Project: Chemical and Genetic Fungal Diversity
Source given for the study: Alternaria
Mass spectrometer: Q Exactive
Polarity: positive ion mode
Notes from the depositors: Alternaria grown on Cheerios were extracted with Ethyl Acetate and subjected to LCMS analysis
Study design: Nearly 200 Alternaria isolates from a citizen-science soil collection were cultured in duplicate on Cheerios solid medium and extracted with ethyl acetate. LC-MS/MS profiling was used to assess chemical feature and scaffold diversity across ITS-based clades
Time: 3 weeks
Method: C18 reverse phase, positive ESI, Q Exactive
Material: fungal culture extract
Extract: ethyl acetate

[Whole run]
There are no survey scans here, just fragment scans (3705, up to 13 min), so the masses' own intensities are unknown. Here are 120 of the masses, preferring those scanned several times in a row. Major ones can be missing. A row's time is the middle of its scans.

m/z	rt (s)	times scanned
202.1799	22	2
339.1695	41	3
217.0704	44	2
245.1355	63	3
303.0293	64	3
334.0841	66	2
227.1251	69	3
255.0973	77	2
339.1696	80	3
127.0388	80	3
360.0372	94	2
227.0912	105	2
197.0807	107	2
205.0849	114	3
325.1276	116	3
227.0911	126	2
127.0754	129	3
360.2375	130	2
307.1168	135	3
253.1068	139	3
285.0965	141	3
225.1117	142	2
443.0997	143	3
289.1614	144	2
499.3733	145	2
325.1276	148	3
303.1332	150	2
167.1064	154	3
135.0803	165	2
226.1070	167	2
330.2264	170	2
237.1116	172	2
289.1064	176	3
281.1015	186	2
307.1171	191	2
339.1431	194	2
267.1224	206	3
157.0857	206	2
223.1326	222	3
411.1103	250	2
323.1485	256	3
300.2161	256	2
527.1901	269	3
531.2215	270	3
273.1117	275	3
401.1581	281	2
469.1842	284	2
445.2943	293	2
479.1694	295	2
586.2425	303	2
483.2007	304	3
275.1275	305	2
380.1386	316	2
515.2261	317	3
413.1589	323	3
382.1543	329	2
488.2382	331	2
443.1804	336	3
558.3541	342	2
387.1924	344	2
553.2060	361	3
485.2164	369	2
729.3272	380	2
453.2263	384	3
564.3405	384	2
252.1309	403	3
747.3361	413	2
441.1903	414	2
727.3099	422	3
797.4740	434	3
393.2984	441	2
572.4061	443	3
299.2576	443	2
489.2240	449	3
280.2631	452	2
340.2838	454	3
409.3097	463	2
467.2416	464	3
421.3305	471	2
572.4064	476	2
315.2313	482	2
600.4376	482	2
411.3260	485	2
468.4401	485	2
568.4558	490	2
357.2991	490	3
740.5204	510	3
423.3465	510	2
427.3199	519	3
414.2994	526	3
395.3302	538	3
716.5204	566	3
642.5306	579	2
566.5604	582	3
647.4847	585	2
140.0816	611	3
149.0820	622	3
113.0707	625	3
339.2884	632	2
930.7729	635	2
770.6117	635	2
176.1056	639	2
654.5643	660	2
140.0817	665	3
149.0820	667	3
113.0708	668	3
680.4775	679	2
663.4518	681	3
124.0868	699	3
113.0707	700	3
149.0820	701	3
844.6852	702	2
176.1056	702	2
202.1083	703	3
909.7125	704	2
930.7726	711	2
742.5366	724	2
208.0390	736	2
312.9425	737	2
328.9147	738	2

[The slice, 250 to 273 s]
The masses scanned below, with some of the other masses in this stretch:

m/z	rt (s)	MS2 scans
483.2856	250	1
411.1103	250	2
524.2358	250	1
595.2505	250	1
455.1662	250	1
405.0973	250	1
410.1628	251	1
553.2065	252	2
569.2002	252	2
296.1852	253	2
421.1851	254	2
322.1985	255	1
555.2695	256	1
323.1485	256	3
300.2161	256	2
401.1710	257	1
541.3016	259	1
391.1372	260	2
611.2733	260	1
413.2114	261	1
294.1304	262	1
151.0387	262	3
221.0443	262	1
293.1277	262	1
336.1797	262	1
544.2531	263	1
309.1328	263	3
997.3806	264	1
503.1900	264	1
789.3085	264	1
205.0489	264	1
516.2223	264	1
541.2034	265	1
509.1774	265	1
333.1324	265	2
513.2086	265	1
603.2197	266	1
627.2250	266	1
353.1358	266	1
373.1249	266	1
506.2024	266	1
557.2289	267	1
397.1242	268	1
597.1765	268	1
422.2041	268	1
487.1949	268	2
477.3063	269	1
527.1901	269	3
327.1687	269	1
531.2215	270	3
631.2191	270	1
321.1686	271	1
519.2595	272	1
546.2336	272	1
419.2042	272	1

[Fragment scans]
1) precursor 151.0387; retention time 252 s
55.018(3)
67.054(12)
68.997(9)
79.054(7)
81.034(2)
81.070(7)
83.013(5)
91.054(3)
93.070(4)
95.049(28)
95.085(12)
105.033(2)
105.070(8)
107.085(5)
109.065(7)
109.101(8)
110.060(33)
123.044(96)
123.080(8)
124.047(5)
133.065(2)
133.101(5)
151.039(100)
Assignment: The ion is C8H7O3+.
Annotated peaks: 151.039 = C8H7O3+ precursor; 123.044 = C7H7O2+ (loss of CO); 95.049 = C6H7O+ (loss of C2O2); 83.013 = C4H3O2+ (loss of C4H4O); 79.054 = C6H7+ (loss of C2O3); 68.997 = C3HO2+ (loss of C5H6O); 67.054 = C5H7+ (loss of C3O3)

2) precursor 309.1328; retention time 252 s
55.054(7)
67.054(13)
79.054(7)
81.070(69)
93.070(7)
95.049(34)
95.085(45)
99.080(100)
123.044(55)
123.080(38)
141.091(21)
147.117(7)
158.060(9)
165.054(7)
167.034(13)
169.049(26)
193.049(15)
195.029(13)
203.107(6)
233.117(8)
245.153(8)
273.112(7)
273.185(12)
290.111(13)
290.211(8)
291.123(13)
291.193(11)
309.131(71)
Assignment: [M+H]+ of C16H20O6; best candidate, uncertain: 11-Hydroxycurvularin, CC1CCCC(O)CC(=O)c2c(O)cc(O)cc2CC(=O)O1.
Chance of each structure for C16H20O6 [M+H]+: 65% 11-Hydroxycurvularin, CC1CCCC(O)CC(=O)c2c(O)cc(O)cc2CC(=O)O1; 9% Curvulone C, CC1CCCC(CC(=O)c2c(O)cc(O)cc2CC(=O)O)O1; 4% Sumalactone D, CC(O)C1CCCCC(=O)c2c(O)cc(O)cc2CC(=O)O1; 22% none of these
Annotated peaks: 309.131 = C16H21O6+ precursor; 273.112 = C16H17O4+ (loss of 2 H2O); 233.117 = C14H17O3+ (loss of C2H4O3); 203.107 = C13H15O2+; 195.029 = C9H7O5+; 193.049 = C10H9O4+; 169.049 = C8H9O4+; 167.034 = C8H7O4+; 165.054 = C9H9O3+; 147.117 = C11H15+; 141.091 = C8H13O2+; 123.080 = C8H11O+; 123.044 = C7H7O2+; 99.080 = C6H11O+; 95.085 = C7H11+; 95.049 = C6H7O+; 93.070 = C7H9+; 81.070 = C6H9+; 79.054 = C6H7+; 67.054 = C5H7+; 55.054 = C4H7+

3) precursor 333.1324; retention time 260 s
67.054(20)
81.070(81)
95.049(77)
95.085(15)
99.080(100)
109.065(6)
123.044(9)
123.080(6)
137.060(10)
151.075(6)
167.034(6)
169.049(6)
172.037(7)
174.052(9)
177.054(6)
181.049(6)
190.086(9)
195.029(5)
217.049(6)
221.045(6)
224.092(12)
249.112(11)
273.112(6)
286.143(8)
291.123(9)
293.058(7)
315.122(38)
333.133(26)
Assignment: The ion is C18H21O6+.
Annotated peaks: 333.133 = C18H21O6+ precursor; 315.122 = C18H19O5+ (loss of H2O); 291.123 = C16H19O5+ (loss of C2H2O); 273.112 = C16H17O4+ (loss of C2H4O2); 249.112 = C14H17O4+ (loss of C4H4O2); 221.045 = C11H9O5+; 217.049 = C12H9O4+; 195.029 = C9H7O5+; 181.049 = C9H9O4+; 177.054 = C10H9O3+; 169.049 = C8H9O4+; 167.034 = C8H7O4+; 151.075 = C9H11O2+; 137.060 = C8H9O2+; 123.080 = C8H11O+; 123.044 = C7H7O2+; 109.065 = C7H9O+; 99.080 = C6H11O+; 95.085 = C7H11+; 95.049 = C6H7O+; 81.070 = C6H9+; 67.054 = C5H7+

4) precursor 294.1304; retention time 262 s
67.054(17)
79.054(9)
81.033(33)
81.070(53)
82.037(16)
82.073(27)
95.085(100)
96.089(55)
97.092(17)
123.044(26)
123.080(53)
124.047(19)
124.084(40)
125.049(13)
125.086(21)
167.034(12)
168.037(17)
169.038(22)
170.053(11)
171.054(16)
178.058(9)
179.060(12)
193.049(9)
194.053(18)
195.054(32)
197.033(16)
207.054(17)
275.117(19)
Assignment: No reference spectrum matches. No confident formula. By mass alone: 123.080 C8H11O+, 123.044 C7H7O2+, 95.085 C7H11+, 81.070 C6H9+, 81.033 C5H5O+, 79.054 C6H7+, 67.054 C5H7+.

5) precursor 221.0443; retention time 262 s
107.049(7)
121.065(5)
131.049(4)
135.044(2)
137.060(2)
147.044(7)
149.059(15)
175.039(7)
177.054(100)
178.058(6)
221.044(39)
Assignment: The ion is C11H9O5+.
Annotated peaks: 221.044 = C11H9O5+ precursor; 177.054 = C10H9O3+ (loss of CO2); 175.039 = C10H7O3+ (loss of CH2O2); 149.059 = C9H9O2+ (loss of C2O3); 147.044 = C9H7O2+ (loss of C2H2O3); 131.049 = C9H7O+ (loss of C2H2O4); 121.065 = C8H9O+ (loss of C3O4); 107.049 = C7H7O+

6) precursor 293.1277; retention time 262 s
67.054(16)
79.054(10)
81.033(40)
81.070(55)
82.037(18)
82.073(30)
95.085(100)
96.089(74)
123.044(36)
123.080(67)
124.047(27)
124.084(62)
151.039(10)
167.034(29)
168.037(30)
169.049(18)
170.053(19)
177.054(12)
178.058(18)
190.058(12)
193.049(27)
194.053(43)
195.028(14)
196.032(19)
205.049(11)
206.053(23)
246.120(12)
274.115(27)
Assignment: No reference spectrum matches. No confident formula. By mass alone: 123.080 C8H11O+, 123.044 C7H7O2+, 95.085 C7H11+, 81.070 C6H9+, 81.033 C5H5O+, 79.054 C6H7+, 67.054 C5H7+.

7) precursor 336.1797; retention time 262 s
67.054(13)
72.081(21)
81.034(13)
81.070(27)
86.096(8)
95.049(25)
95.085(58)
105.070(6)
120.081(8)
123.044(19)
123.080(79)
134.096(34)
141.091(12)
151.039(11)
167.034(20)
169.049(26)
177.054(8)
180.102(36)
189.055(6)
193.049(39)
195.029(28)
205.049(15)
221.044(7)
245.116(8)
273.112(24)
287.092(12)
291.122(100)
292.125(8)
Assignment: The ion is C18H26NO5+.
Annotated peaks: 291.122 = C16H19O5+ (loss of C2H7N); 273.112 = C16H17O4+; 245.116 = C15H17O3+ (loss of C3H9NO2); 221.044 = C11H9O5+; 205.049 = C11H9O4+; 195.029 = C9H7O5+; 193.049 = C10H9O4+; 189.055 = C11H9O3+; 180.102 = C10H14NO2+; 177.054 = C10H9O3+; 169.049 = C8H9O4+; 167.034 = C8H7O4+; 151.039 = C8H7O3+; 141.091 = C8H13O2+; 123.080 = C8H11O+; 123.044 = C7H7O2+; 105.070 = C8H9+; 95.085 = C7H11+; 95.049 = C6H7O+; 81.070 = C6H9+; 81.034 = C5H5O+; 67.054 = C5H7+

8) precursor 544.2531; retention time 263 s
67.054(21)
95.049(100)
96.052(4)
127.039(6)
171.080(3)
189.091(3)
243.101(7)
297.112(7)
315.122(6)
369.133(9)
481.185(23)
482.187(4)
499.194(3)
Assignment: Ion C29H38NO9+, likely [M+NH4]+ of C29H34O9; structure open.
Annotated peaks: 481.185 = C27H29O8+; 369.133 = C21H21O6+; 315.122 = C18H19O5+; 297.112 = C18H17O4+; 243.101 = C15H15O3+; 127.039 = C6H7O3+; 95.049 = C6H7O+; 67.054 = C5H7+

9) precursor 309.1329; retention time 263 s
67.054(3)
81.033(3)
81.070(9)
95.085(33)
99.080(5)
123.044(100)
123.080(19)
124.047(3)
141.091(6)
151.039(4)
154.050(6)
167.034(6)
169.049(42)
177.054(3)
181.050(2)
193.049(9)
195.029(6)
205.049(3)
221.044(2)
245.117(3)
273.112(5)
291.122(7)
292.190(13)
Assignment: [M+H]+ of C16H20O6; a weak lead is 11-Hydroxycurvularin, CC1CCCC(O)CC(=O)c2c(O)cc(O)cc2CC(=O)O1 or something close to it.
Chance of each structure for C16H20O6 [M+H]+: 43% 11-Hydroxycurvularin, CC1CCCC(O)CC(=O)c2c(O)cc(O)cc2CC(=O)O1; 4% Sumalactone D, CC(O)C1CCCCC(=O)c2c(O)cc(O)cc2CC(=O)O1; 3% Curvulone C, CC1CCCC(CC(=O)c2c(O)cc(O)cc2CC(=O)O)O1; 50% none of these
Annotated peaks: 291.122 = C16H19O5+ (loss of H2O); 273.112 = C16H17O4+ (loss of 2 H2O); 195.029 = C9H7O5+; 193.049 = C10H9O4+; 169.049 = C8H9O4+; 167.034 = C8H7O4+; 141.091 = C8H13O2+; 123.080 = C8H11O+; 123.044 = C7H7O2+; 99.080 = C6H11O+; 95.085 = C7H11+; 81.070 = C6H9+

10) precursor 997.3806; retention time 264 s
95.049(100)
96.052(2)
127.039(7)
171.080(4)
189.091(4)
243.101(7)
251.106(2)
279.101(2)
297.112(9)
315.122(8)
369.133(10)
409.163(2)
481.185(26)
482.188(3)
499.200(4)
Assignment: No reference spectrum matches. No confident formula. By mass alone: 127.039 C6H7O3+, 95.049 C6H7O+.

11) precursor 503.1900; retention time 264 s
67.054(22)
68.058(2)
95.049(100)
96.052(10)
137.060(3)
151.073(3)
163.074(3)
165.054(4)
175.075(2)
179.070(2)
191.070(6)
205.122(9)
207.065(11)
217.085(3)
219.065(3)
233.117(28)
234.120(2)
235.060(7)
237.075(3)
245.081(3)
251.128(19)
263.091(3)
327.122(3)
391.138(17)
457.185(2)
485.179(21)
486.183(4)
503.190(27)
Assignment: The ion is C26H31O10+.
Annotated peaks: 503.190 = C26H31O10+ precursor; 485.179 = C26H29O9+ (loss of H2O); 391.138 = C20H23O8+; 251.128 = C14H19O4+; 235.060 = C12H11O5+; 233.117 = C14H17O3+; 207.065 = C11H11O4+; 205.122 = C13H17O2+; 191.070 = C11H11O3+; 165.054 = C9H9O3+; 95.049 = C6H7O+; 67.054 = C5H7+

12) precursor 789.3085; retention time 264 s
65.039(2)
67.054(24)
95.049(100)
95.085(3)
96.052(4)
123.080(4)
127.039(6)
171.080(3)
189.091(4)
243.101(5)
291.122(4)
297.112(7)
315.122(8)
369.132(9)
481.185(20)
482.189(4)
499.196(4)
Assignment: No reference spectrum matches. No confident formula. By mass alone: 127.039 C6H7O3+, 95.049 C6H7O+, 67.054 C5H7+.

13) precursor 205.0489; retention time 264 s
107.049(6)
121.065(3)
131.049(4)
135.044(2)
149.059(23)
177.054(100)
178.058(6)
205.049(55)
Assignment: The ion is C11H9O4+.
Annotated peaks: 205.049 = C11H9O4+ precursor; 177.054 = C10H9O3+ (loss of CO); 149.059 = C9H9O2+ (loss of C2O2); 131.049 = C9H7O+ (loss of C2H2O3); 107.049 = C7H7O+ (loss of C4H2O3)

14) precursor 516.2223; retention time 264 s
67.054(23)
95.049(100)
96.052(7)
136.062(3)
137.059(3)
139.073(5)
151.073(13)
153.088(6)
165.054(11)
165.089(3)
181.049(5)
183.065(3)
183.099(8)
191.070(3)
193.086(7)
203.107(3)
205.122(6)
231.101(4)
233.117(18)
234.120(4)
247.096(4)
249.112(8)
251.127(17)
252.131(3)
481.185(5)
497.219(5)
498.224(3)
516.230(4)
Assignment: Ion C27H34NO9+, likely [M+NH4]+ of C27H30O9; structure open.
Annotated peaks: 481.185 = C27H29O8+ (loss of H2O + NH3); 251.127 = C14H19O4+; 249.112 = C14H17O4+; 247.096 = C14H15O4+; 233.117 = C14H17O3+; 231.101 = C14H15O3+; 205.122 = C13H17O2+; 193.086 = C11H13O3+; 181.049 = C9H9O4+; 165.054 = C9H9O3+; 95.049 = C6H7O+; 67.054 = C5H7+

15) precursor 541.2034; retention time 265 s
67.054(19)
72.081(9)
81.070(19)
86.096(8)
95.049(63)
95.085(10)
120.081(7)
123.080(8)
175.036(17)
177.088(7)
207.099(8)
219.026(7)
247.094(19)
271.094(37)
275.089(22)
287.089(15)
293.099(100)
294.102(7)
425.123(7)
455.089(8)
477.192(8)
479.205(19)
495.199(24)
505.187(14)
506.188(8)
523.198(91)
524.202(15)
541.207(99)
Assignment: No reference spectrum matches. No confident formula. Neutral losses: CH2O2 to 495.199. By mass alone: 123.080 C8H11O+, 120.081 C8H10N+, 95.085 C7H11+, 95.049 C6H7O+, 86.096 C5H12N+, 81.070 C6H9+, 72.081 C4H10N+, 67.054 C5H7+.

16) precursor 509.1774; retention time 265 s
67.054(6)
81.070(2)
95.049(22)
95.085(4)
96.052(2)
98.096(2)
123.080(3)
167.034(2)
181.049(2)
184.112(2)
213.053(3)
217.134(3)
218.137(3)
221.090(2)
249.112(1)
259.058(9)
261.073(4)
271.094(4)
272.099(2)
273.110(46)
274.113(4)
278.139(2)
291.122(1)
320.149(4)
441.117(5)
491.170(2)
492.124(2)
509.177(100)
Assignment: Ion C26H30NaO9+, likely [M+Na]+ of C26H30O9; structure open.
Annotated peaks: 509.177 = C26H30NaO9+ precursor; 273.110 = C14H18NaO4+; 271.094 = C14H16NaO4+; 261.073 = C12H14NaO5+; 259.058 = C12H12NaO5+; 213.053 = C11H10NaO3+; 181.049 = C9H9O4+; 123.080 = C8H11O+; 95.085 = C7H11+; 95.049 = C6H7O+; 81.070 = C6H9+; 67.054 = C5H7+

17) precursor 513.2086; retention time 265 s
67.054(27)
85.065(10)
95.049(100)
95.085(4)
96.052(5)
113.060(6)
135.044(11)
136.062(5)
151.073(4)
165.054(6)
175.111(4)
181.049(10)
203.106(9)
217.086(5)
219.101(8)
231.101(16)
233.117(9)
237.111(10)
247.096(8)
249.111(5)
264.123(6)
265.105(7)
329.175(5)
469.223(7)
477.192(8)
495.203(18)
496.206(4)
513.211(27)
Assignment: Ion formula probably C26H34NaO9+. Another ion of the same compound would help confirm this.
Annotated peaks: 513.211 = C26H34NaO9+ precursor; 329.175 = C20H25O4+; 265.105 = C12H18NaO5+; 249.111 = C14H17O4+; 247.096 = C14H15O4+; 237.111 = C13H17O4+; 233.117 = C14H17O3+; 231.101 = C14H15O3+; 219.101 = C13H15O3+; 217.086 = C13H13O3+; 203.106 = C13H15O2+; 181.049 = C9H9O4+; 175.111 = C12H15O+; 165.054 = C9H9O3+; 151.073 = C7H12NaO2+; 135.044 = C8H7O2+; 113.060 = C6H9O2+; 95.085 = C7H11+; 95.049 = C6H7O+; 85.065 = C5H9O+; 67.054 = C5H7+

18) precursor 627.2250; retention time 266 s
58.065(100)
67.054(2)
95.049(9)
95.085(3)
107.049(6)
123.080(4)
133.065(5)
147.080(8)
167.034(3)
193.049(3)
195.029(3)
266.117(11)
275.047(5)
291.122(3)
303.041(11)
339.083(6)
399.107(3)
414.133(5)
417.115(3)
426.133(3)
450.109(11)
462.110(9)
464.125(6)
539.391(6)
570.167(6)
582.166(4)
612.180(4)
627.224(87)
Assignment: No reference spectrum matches. No confident formula. By mass alone: 107.049 C7H7O+, 95.049 C6H7O+, 58.065 C3H8N+.

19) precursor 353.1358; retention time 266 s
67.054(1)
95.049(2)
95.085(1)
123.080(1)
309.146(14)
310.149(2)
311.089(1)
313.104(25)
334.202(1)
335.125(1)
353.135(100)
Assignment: Ion C19H22NaO5+, likely [M+Na]+ of C19H22O5; structure open.
Annotated peaks: 353.135 = C19H22NaO5+ precursor; 313.104 = C16H18NaO5+ (loss of C3H4); 309.146 = C18H22NaO3+ (loss of CO2); 95.049 = C6H7O+

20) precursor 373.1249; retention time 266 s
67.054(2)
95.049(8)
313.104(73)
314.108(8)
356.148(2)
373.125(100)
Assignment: Ion C18H22NaO7+, likely [M+Na]+ of C18H22O7; structure open.
Chance of each structure for C18H22O7 [M+Na]+: 9% Alterchromanone A, CC(=O)OC(C)CCCC1CC(=O)c2c(CC(=O)O)cc(O)cc2O1; 4% CC(=O)OC1CCCC(C)OC(=O)Cc2cc(O)cc(O)c2C(=O)C1 (in silico); 87% none of these
Annotated peaks: 373.125 = C18H22NaO7+ precursor; 313.104 = C16H18NaO5+ (loss of C2H4O2); 95.049 = C6H7O+

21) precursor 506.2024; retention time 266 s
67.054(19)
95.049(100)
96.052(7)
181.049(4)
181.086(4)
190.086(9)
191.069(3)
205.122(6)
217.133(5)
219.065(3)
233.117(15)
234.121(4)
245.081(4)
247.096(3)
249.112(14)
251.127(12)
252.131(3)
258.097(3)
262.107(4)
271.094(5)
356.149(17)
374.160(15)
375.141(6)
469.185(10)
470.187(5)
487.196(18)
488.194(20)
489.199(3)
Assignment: Ion formula probably C26H28N5O6+.
Annotated peaks: 356.149 = C20H22NO5+; 262.107 = C14H16NO4+; 251.127 = C14H19O4+; 249.112 = C14H17O4+; 245.081 = C14H13O4+; 233.117 = C14H17O3+; 217.133 = C13H17N2O+; 205.122 = C13H17O2+; 190.086 = C11H12NO2+; 181.086 = C10H13O3+; 95.049 = C6H7O+; 67.054 = C5H7+

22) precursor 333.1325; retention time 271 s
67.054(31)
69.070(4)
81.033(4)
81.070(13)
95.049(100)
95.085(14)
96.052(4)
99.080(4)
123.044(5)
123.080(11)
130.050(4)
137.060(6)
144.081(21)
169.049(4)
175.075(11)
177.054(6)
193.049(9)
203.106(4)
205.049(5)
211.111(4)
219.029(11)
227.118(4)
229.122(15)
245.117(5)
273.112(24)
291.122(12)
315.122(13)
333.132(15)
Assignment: The ion is C18H21O6+.
Annotated peaks: 333.132 = C18H21O6+ precursor; 315.122 = C18H19O5+ (loss of H2O); 291.122 = C16H19O5+ (loss of C2H2O); 273.112 = C16H17O4+ (loss of C2H4O2); 245.117 = C15H17O3+ (loss of C3H4O3); 229.122 = C15H17O2+; 219.029 = C11H7O5+; 211.111 = C15H15O+; 205.049 = C11H9O4+; 193.049 = C10H9O4+; 177.054 = C10H9O3+; 175.075 = C11H11O2+; 137.060 = C8H9O2+; 123.080 = C8H11O+; 123.044 = C7H7O2+; 99.080 = C6H11O+; 95.085 = C7H11+; 95.049 = C6H7O+; 81.070 = C6H9+; 69.070 = C5H9+; 67.054 = C5H7+

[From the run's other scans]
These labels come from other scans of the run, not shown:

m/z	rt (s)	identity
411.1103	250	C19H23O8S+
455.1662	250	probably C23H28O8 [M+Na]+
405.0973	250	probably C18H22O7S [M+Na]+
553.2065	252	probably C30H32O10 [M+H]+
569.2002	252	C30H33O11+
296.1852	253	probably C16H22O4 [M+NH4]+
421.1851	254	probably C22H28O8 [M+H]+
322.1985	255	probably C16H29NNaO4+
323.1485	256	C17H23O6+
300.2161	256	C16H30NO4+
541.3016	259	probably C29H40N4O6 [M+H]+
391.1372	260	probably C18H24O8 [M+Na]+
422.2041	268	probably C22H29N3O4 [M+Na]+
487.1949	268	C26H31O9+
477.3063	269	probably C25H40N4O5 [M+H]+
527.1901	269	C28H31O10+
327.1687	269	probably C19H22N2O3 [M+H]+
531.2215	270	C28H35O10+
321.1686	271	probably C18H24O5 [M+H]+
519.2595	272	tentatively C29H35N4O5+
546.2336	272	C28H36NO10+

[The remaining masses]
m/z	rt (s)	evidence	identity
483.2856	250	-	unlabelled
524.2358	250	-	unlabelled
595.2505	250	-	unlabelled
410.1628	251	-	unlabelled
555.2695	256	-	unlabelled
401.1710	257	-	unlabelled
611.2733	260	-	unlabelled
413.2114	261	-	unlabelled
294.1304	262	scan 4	unlabelled
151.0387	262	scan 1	C8H7O3+
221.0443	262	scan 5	C11H9O5+
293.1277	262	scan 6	unlabelled
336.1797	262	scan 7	C18H26NO5+
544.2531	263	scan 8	probably C29H34O9 [M+NH4]+
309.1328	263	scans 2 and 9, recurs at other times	tentatively 11-Hydroxycurvularin, C16H20O6 [M+H]+ (perhaps background, or a peak's tail)
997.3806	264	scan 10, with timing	probably [2M+H]+ of the molecule that gives 516.2223 (C27H30O9)
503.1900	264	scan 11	C26H31O10+
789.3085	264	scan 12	unlabelled
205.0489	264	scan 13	C11H9O4+
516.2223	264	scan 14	probably C27H30O9 [M+NH4]+
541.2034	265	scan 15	unlabelled
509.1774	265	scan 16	probably C26H30O9 [M+Na]+
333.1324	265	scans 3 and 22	C18H21O6+
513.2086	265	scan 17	tentatively C26H34NaO9+
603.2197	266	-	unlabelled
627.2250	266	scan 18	unlabelled
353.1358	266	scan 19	probably C19H22O5 [M+Na]+
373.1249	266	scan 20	probably C18H22O7 [M+Na]+
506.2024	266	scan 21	tentatively C26H28N5O6+
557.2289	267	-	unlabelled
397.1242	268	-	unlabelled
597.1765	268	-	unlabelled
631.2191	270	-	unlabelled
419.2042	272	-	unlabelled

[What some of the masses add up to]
- At 264 s, 2 masses probably come from one molecule, C27H30O9: 516.2223 [M+NH4]+ and 997.3806 [2M+H]+.